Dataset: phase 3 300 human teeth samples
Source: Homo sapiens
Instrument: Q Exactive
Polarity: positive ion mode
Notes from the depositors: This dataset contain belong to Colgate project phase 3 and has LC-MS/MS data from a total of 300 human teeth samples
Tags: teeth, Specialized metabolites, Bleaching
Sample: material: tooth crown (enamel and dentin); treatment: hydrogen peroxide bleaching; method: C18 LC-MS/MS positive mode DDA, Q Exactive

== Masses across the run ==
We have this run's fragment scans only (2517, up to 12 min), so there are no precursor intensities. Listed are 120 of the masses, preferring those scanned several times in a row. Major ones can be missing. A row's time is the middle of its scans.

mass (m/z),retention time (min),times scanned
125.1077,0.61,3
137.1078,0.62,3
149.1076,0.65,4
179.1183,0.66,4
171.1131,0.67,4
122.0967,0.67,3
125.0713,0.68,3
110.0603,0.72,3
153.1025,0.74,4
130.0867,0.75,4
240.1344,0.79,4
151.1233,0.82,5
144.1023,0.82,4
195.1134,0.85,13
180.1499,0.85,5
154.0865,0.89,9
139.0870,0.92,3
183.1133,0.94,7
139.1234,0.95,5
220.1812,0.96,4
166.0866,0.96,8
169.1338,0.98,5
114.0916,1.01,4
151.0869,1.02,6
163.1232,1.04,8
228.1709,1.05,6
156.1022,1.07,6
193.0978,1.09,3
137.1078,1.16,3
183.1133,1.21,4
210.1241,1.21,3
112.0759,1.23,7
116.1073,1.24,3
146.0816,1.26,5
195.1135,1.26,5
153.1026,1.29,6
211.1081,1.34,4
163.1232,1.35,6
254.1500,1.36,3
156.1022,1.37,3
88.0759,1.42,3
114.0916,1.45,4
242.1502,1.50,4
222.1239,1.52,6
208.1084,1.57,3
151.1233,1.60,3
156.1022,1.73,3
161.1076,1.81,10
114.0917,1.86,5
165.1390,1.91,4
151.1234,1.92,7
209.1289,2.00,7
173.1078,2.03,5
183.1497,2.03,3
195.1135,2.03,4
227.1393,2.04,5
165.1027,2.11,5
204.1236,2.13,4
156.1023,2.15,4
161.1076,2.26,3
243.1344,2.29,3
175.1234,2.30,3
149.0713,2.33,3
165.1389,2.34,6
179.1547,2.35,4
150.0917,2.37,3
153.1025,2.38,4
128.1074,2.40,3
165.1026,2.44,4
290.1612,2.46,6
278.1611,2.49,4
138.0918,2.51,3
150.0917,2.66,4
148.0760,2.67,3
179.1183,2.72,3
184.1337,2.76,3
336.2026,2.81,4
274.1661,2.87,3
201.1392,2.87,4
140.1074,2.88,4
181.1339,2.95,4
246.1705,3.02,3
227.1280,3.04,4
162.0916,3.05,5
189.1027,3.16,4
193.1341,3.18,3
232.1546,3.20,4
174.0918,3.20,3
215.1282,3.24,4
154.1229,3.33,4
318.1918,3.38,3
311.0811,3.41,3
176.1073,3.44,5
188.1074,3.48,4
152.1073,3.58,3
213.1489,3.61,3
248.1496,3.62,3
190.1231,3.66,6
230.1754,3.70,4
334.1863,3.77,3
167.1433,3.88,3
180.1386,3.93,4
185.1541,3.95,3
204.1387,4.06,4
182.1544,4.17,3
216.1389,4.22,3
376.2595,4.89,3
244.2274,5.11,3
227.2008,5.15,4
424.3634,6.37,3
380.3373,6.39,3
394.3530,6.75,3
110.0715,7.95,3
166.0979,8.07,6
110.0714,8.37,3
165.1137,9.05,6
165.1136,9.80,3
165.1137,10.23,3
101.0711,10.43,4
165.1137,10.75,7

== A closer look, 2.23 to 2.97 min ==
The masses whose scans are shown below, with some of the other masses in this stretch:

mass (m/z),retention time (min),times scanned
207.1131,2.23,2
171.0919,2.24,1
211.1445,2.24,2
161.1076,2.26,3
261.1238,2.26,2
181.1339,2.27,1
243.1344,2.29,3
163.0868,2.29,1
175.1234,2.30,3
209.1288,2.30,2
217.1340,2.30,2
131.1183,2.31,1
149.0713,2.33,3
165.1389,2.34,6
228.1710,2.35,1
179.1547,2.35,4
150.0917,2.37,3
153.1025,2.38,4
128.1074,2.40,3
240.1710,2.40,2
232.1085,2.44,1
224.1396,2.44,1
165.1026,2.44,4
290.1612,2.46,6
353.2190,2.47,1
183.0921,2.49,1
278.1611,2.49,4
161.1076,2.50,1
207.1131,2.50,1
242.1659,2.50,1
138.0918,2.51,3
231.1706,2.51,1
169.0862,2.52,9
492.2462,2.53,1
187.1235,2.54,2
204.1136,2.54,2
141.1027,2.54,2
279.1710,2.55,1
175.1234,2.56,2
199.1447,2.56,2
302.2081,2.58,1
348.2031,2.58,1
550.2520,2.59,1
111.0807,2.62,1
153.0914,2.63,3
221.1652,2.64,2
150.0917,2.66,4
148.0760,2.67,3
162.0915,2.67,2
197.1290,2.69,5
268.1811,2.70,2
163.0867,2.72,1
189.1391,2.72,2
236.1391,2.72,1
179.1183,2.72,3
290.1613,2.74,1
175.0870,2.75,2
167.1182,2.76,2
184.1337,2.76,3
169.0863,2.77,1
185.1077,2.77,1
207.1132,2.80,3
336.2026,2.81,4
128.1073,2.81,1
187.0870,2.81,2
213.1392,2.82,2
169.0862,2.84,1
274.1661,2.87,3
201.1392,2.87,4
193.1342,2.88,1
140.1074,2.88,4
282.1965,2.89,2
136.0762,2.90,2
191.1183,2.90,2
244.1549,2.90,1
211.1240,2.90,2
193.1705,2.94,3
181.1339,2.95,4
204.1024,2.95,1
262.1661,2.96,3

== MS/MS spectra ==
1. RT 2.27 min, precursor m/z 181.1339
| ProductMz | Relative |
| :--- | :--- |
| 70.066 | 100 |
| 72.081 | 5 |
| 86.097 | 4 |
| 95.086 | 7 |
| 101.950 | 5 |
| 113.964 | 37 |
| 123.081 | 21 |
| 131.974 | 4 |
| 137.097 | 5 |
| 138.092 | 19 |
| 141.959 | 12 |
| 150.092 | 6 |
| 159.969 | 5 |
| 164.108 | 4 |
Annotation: Best ion formula, uncertain: C10H17N2O+.

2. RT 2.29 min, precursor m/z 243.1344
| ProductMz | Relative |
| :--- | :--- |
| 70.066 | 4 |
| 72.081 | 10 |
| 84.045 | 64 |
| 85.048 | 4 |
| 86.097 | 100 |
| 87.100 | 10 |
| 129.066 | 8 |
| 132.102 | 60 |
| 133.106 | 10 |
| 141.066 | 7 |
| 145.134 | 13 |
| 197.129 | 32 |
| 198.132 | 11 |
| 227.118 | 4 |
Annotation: Level 3: related to the [M+H]+ ion of Pyroglutamylvaline, CC(C)C(NC(=O)C1CCC(=O)N1)C(=O)O, with +CH2 (+14.0157 Da). That gives C11H18N2O4 ([M+H]+). The scaffold is a hypothesis.

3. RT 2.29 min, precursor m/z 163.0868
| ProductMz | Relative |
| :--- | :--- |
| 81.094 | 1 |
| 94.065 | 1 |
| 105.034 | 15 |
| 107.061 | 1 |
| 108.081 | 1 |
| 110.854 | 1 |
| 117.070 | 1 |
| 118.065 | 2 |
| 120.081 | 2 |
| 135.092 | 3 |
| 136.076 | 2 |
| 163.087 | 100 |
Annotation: Fragment formulas: 135.092 C8H11N2+, 105.034 C7H5O+. Ion formula C9H11N2O+; adduct and structure open.

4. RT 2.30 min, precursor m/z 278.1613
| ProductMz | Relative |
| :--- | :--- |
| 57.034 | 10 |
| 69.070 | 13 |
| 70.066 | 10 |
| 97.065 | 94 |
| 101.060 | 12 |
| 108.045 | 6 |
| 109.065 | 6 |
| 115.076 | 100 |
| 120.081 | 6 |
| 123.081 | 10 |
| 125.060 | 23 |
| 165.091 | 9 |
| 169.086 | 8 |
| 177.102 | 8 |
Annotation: Peaks explained: 115.076 C6H11O2+, 97.065 C6H9O+. Ion C12H24NO6+, likely [M+NH4]+ of C12H20O6; structure open.

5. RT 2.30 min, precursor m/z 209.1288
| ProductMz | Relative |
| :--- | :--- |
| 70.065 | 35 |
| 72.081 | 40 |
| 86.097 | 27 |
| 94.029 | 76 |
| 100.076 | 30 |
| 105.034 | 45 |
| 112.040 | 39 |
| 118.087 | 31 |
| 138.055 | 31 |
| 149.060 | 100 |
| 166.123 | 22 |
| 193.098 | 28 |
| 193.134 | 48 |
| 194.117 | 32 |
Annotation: Best ion formula, uncertain: C11H17N2O2+.

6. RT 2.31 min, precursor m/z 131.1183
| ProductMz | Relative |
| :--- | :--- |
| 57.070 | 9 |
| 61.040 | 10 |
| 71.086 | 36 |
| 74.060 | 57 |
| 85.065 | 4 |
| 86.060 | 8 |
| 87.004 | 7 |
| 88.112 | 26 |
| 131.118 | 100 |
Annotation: Peaks explained: 88.112 C5H14N+, 74.060 C3H8NO+, 71.086 C5H11+, 57.070 C4H9+. Ion C6H15N2O+, likely [M+H]+ of C6H14N2O; structure open. Class: Organic carbonic acids and derivatives.
Ranked candidates for C6H14N2O [M+H]+:
  0.21 pentylurea, CCCCCNC(N)=O
  0.04 3-methylbutylurea, CC(C)CCNC(N)=O
  0.75 not listed

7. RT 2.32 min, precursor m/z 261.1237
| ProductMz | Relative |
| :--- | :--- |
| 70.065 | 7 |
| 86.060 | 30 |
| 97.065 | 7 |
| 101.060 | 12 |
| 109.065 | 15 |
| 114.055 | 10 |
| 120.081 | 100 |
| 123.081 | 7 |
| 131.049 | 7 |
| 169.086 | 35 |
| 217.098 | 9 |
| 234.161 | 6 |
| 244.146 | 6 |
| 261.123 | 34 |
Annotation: Ion formula C14H17N2O3+; adduct and structure open. Class: Carboxylic acids and derivatives.

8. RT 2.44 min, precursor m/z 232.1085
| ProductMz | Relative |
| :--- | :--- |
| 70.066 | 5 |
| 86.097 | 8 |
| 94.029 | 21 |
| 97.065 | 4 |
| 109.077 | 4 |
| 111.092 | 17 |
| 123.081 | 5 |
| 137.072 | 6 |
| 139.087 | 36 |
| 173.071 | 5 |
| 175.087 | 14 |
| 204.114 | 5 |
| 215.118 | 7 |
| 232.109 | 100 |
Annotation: Assigned ions: 139.087 C7H11N2O+, 111.092 C6H11N2+, 94.029 C5H4NO+. Ion C12H14N3O2+, likely [M+H]+ of C12H13N3O2; structure open.

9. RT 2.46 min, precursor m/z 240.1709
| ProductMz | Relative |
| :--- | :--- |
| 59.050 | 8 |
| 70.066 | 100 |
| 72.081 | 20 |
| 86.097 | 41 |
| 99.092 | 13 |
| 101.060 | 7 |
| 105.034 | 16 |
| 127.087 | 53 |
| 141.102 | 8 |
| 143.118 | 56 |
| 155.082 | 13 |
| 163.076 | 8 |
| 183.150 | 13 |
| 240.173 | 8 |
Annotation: Ion formula C12H22N3O2+; adduct and structure open. Class: Carboxylic acids and derivatives.

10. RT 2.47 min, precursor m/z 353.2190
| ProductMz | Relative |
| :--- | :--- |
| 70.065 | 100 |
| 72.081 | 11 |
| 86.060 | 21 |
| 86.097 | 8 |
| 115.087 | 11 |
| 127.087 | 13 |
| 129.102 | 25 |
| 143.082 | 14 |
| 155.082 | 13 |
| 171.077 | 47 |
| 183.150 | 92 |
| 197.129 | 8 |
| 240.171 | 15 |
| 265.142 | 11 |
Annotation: Fragment formulas: 240.171 C12H22N3O2+, 183.150 C10H19N2O+, 171.077 C7H11N2O3+, 129.102 C6H13N2O+, 86.060 C4H8NO+, 70.065 C4H8N+. Ion C17H29N4O4+, likely [M+H]+ of C17H28N4O4; structure open. Class: Carboxylic acids and derivatives.

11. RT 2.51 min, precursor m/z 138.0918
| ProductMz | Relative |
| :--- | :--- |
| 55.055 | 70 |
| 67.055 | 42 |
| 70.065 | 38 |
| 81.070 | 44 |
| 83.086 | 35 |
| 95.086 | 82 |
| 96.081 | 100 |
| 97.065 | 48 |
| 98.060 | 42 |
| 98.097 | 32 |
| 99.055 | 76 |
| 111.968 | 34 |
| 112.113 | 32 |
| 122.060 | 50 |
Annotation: Ion formula C8H12NO+; adduct and structure open.

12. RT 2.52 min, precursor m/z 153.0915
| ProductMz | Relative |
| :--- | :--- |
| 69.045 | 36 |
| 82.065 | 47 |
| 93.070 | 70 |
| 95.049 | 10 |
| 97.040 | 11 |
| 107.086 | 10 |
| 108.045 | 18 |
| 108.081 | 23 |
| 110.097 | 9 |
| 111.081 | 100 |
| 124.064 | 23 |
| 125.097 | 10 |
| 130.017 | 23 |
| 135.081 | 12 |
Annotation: Ion formula C9H13O2+; adduct and structure open.

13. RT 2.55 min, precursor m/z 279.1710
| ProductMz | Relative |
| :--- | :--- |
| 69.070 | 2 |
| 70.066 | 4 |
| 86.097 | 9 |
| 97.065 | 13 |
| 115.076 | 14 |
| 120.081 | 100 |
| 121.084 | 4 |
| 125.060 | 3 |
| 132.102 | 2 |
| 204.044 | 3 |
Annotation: [M+H]+ of C15H22N2O3; a weak lead is H-Phe-Leu-OH, CC(C)CC(NC(=O)C(N)Cc1ccccc1)C(=O)O or something close to it. Class: Carboxylic acids and derivatives.

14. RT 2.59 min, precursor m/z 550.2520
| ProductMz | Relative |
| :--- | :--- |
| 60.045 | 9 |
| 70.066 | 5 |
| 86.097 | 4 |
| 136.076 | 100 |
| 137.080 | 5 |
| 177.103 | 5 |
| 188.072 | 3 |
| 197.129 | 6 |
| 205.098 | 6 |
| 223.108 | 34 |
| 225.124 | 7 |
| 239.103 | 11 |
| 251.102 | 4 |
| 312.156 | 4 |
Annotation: Assigned ions: 239.103 C11H15N2O4+, 225.124 C11H17N2O3+, 223.108 C11H15N2O3+, 197.129 C10H17N2O2+, 136.076 C8H10NO+, 60.045 C2H6NO+. Ion C25H36N5O9+, likely [M+H]+ of C25H35N5O9; structure open.
Ranked candidates for C25H35N5O9 [M+H]+:
  0.12 CC(C)CC(NC(=O)C1CCC(=O)N1)C(=O)NC(CO)C(=O)NC(Cc1ccc(O)cc1)C(=O)NCC(=O)O (in silico)
  0.04 CCC(C)C(NC(=O)C1CCC(=O)N1)C(=O)NC(CO)C(=O)NC(Cc1ccc(O)cc1)C(=O)NCC(=O)O (in silico)
  0.84 not listed

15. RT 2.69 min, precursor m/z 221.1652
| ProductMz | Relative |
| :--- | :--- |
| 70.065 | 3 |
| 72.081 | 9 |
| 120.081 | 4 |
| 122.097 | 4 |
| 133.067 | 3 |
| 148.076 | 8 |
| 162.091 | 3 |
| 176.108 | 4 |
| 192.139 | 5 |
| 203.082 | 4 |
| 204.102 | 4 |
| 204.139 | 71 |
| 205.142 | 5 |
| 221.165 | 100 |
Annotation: Fragment formulas: 204.139 C13H18NO+, 72.081 C4H10N+. Ion C13H21N2O+, likely [M+H]+ of C13H20N2O; structure open.

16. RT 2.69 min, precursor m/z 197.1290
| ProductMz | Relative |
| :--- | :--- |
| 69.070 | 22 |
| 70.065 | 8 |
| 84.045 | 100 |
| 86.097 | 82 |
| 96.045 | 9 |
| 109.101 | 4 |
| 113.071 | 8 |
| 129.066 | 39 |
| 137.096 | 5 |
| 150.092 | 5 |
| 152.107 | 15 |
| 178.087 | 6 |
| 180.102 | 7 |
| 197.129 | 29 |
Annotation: Fragment formulas: 86.097 C5H12N+, 84.045 C4H6NO+. Ion formula C10H17N2O2+; adduct and structure open. Class: Carboxylic acids and derivatives.

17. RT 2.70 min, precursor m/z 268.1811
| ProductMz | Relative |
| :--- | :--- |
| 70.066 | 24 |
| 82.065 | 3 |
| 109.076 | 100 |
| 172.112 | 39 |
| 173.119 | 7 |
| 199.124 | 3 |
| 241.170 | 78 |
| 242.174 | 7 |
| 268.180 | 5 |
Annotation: Peaks explained: 241.170 C16H21N2+, 172.112 C12H14N+, 109.076 C6H9N2+. Ion formula C17H22N3+; adduct and structure open.

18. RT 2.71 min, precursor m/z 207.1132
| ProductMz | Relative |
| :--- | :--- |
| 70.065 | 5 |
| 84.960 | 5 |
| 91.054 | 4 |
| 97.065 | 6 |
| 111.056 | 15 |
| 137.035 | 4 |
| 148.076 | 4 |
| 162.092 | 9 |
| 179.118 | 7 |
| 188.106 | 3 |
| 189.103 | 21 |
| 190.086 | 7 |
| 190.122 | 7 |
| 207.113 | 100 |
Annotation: Ion formula C11H15N2O2+; adduct and structure open.

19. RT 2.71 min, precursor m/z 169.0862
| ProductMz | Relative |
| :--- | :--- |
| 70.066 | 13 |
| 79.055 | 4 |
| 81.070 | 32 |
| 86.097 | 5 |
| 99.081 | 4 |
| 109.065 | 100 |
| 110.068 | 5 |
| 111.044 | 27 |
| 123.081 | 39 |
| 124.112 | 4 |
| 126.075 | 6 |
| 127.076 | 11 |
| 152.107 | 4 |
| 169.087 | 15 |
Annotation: Precursor ion composition C9H13O3+; no structure assigned.

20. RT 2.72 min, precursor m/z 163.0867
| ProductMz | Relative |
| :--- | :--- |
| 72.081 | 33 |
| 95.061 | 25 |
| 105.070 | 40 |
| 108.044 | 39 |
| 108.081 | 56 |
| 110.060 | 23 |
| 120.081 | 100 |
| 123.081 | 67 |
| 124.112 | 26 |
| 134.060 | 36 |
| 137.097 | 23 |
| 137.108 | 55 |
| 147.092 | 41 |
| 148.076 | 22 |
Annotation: Ion formula C9H11N2O+; adduct and structure open.

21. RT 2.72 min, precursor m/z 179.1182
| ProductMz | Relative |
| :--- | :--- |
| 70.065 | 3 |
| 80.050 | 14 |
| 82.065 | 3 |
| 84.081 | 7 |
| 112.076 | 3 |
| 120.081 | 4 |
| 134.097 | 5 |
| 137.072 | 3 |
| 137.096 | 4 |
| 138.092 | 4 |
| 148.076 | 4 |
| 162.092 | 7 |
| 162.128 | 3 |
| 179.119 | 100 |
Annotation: Assigned product ions: 162.092 C10H12NO+, 80.050 C5H6N+. Ion formula C10H15N2O+; adduct and structure open.

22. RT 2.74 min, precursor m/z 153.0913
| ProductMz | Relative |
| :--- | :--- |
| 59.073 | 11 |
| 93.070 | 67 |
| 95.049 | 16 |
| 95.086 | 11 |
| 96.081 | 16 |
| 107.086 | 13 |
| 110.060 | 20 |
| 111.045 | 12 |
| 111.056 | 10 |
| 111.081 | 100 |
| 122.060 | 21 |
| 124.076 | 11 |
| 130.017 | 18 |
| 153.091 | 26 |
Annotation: Ion formula C9H13O2+; adduct and structure open.

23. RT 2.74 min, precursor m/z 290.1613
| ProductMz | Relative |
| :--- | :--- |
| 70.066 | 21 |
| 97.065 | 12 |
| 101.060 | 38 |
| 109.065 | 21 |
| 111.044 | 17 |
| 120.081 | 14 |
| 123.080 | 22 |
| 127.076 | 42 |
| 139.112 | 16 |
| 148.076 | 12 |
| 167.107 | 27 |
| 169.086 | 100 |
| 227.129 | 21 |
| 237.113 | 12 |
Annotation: Peaks explained: 169.086 C9H13O3+, 127.076 C7H11O2+. Ion formula C13H24NO6+; adduct and structure open.

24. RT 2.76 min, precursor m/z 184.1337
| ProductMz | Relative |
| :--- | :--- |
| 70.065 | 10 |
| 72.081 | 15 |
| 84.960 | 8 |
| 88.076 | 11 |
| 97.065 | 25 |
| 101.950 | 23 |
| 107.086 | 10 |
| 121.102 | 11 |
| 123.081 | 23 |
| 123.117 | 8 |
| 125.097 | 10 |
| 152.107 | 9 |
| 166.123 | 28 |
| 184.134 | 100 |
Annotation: Assigned ions: 166.123 C10H16NO+, 97.065 C6H9O+. Ion formula C10H18NO2+; adduct and structure open.

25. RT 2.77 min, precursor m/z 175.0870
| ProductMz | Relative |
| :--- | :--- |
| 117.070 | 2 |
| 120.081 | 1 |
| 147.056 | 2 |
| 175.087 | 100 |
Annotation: Fragments: 147.056 C8H7N2O+, 120.081 C8H10N+, 117.070 C9H9+. Ion C10H11N2O+, likely [M+H]+ of C10H10N2O; structure open.
Ranked candidates for C10H10N2O [M+H]+:
  0.18 3-ethoxyisoindol-1-imine, CCOC1=NC(=N)c2ccccc21
  0.05 1-ethyl-1,8-naphthyridin-4-one, CCn1ccc(=O)c2cccnc21
  0.77 not listed

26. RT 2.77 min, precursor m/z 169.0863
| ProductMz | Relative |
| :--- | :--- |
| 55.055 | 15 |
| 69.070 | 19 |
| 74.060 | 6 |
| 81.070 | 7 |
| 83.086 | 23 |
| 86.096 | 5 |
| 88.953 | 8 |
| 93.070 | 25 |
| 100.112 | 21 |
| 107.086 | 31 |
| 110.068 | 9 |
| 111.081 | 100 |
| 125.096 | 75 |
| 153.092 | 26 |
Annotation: Fragment formulas: 125.096 C8H13O+, 111.081 C7H11O+, 107.086 C8H11+, 93.070 C7H9+, 83.086 C6H11+, 69.070 C5H9+. Ion formula C9H13O3+; adduct and structure open.

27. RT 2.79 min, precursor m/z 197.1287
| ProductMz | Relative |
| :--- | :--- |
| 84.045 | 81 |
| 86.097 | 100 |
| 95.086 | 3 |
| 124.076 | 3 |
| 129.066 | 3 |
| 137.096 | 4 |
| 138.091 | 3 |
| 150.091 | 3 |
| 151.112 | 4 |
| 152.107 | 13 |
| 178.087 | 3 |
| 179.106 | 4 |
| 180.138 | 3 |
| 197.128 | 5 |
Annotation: Peaks explained: 152.107 C9H14NO+, 86.097 C5H12N+, 84.045 C4H6NO+. Ion formula C10H17N2O2+; adduct and structure open. Class: Carboxylic acids and derivatives.
Ranked candidates:
  0.06 N-(2-hydroxy-3-methylbutyl)-5-oxopyrrolidine-2-carboxamide, CC(C)C(O)CNC(=O)C1CCC(=O)N1 as [M+H-H2O]+
  0.06 Fasoracetam, O=C1CCC(C(=O)N2CCCCC2)N1 as [M+H]+
  0.03 N-(3-hydroxypentyl)-5-oxopyrrolidine-2-carboxamide, CCC(O)CCNC(=O)C1CCC(=O)N1 as [M+H-H2O]+
  0.85 not listed

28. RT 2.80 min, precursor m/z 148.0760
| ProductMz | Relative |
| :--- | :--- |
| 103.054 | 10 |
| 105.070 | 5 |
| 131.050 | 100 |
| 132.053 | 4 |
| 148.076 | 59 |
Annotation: Ion formula C9H10NO+; adduct and structure open. Class: Cinnamic acids and derivatives.

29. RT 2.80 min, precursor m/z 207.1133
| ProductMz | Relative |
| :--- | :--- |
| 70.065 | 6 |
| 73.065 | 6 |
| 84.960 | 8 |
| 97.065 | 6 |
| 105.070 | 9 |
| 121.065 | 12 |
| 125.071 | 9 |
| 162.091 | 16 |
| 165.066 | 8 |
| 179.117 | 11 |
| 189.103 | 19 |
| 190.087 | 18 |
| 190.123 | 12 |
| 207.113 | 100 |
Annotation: Assigned product ions: 190.087 C11H12NO2+, 189.103 C11H13N2O+, 162.091 C10H12NO+. Ion C11H15N2O2+, likely [M+H]+ of C11H14N2O2; structure open.

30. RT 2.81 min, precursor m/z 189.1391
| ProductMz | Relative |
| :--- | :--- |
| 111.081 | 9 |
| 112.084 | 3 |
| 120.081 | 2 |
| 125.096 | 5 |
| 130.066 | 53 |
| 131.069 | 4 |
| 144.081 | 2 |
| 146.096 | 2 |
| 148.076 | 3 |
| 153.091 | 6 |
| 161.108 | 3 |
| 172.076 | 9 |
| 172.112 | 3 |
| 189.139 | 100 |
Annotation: Peaks explained: 161.108 C10H13N2+, 130.066 C9H8N+. Ion formula C12H17N2+; adduct and structure open.

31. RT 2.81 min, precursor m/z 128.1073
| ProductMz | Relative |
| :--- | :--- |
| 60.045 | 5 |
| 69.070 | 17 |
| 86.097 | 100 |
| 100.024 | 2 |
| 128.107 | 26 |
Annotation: Ion formula C7H14NO+; adduct and structure open.
Ranked candidates for C7H13NO [M+H]+:
  0.30 N-pent-4-enylacetamide, C=CCCCNC(C)=O
  0.03 N-[(E)-pent-2-en-2-yl]acetamide, CCC=C(C)NC(C)=O
  0.67 not listed

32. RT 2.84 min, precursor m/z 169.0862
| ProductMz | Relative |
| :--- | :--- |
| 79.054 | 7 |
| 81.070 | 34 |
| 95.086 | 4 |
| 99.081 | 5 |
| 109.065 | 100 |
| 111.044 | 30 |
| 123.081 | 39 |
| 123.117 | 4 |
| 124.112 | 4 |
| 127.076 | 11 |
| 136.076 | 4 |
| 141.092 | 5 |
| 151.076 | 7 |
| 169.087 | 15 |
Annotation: Ion formula C9H13O3+; adduct and structure open.

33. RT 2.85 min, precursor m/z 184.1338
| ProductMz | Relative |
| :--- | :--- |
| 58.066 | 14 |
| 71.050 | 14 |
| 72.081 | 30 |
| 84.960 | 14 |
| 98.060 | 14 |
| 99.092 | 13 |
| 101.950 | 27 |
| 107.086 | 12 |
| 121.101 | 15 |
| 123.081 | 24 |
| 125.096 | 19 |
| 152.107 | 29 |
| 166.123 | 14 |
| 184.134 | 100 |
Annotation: Ion formula C10H18NO2+; adduct and structure open.

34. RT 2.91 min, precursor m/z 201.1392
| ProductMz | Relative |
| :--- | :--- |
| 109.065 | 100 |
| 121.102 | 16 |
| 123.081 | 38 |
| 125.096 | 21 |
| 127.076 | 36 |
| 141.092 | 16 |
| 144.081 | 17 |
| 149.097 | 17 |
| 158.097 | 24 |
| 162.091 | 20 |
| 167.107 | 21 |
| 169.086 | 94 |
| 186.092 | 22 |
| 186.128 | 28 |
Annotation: Best ion formula, uncertain: C13H17N2+. A better scan would help confirm this. Some main peaks are unassigned, so the spectrum may be mixed.

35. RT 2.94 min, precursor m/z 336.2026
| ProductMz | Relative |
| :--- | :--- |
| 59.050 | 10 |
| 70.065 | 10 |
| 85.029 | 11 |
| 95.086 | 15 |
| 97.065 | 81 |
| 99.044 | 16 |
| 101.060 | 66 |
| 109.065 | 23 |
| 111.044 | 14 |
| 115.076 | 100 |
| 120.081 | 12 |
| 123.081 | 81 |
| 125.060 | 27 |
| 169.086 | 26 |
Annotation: Assigned product ions: 123.081 C8H11O+, 115.076 C6H11O2+, 101.060 C5H9O2+, 97.065 C6H9O+. Ion C15H30NO7+, likely [M+NH4]+ of C15H26O7; structure open.

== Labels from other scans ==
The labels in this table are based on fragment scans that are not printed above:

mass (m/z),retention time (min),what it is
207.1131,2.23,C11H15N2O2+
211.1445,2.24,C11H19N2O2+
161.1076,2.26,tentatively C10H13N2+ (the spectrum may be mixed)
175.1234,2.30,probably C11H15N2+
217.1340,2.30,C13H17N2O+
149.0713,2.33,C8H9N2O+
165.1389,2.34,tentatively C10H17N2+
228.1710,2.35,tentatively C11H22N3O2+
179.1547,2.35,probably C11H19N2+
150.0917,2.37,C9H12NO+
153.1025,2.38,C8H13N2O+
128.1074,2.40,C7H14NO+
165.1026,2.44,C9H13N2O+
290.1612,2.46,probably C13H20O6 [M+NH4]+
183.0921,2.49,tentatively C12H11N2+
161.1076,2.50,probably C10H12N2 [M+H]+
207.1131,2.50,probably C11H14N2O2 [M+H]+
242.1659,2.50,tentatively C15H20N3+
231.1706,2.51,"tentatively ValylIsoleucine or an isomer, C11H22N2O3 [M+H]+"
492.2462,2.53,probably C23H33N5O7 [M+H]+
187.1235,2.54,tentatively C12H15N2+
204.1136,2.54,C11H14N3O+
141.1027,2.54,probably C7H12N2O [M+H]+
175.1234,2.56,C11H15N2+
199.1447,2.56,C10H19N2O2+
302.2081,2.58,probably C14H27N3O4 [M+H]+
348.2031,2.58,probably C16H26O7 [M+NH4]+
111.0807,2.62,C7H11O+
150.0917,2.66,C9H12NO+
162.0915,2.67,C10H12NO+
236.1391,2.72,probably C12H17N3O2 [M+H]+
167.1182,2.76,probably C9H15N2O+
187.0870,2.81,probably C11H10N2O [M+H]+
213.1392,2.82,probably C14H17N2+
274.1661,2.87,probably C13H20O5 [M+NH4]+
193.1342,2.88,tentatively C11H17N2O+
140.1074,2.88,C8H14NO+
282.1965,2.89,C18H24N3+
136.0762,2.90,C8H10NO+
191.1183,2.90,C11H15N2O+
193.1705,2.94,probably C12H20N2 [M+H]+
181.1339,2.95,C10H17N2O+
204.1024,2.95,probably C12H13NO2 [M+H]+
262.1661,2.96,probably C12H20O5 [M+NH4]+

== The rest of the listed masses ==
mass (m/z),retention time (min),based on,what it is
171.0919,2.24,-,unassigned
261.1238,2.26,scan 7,C14H17N2O3+
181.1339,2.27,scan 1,tentatively C10H17N2O+
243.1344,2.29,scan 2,probably C11H18N2O4 [M+H]+
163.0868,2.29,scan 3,C9H11N2O+
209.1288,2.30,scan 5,tentatively C11H17N2O2+
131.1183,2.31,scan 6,probably C6H14N2O [M+H]+
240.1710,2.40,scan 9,C12H22N3O2+
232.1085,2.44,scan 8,probably C12H13N3O2 [M+H]+
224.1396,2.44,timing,probably [M+NH4]+ of the molecule that gives 207.1131 (C11H14N2O2)
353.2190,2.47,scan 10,probably C17H28N4O4 [M+H]+
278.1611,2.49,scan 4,probably C12H20O6 [M+NH4]+
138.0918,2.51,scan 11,C8H12NO+
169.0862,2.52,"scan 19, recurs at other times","C9H13O3+ (perhaps background, or a peak's tail)"
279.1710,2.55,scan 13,"tentatively H-Phe-Leu-OH or an isomer, C15H22N2O3 [M+H]+"
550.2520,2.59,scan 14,probably C25H35N5O9 [M+H]+
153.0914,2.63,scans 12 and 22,C9H13O2+
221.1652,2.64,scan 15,probably C13H20N2O [M+H]+
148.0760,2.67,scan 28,C9H10NO+
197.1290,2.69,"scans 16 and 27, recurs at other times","C10H17N2O2+ (perhaps background, or a peak's tail)"
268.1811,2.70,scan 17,C17H22N3+
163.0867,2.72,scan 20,C9H11N2O+
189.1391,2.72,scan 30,C12H17N2+
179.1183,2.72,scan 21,C10H15N2O+
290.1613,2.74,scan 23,C13H24NO6+
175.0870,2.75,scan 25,probably C10H10N2O [M+H]+
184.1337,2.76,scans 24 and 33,C10H18NO2+
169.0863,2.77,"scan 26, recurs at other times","C9H13O3+ (perhaps background, or a peak's tail)"
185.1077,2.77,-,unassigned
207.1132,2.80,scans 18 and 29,probably C11H14N2O2 [M+H]+
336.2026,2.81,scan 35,probably C15H26O7 [M+NH4]+
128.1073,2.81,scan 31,C7H14NO+
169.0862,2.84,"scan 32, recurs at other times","C9H13O3+ (perhaps background, or a peak's tail)"
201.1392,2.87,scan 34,tentatively C13H17N2+ (the spectrum may be mixed)
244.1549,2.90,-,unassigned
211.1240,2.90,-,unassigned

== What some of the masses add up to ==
- At 2.50 min, 2 masses probably come from one molecule, C11H14N2O2: 207.1131 [M+H]+ and 224.1396 [M+NH4]+.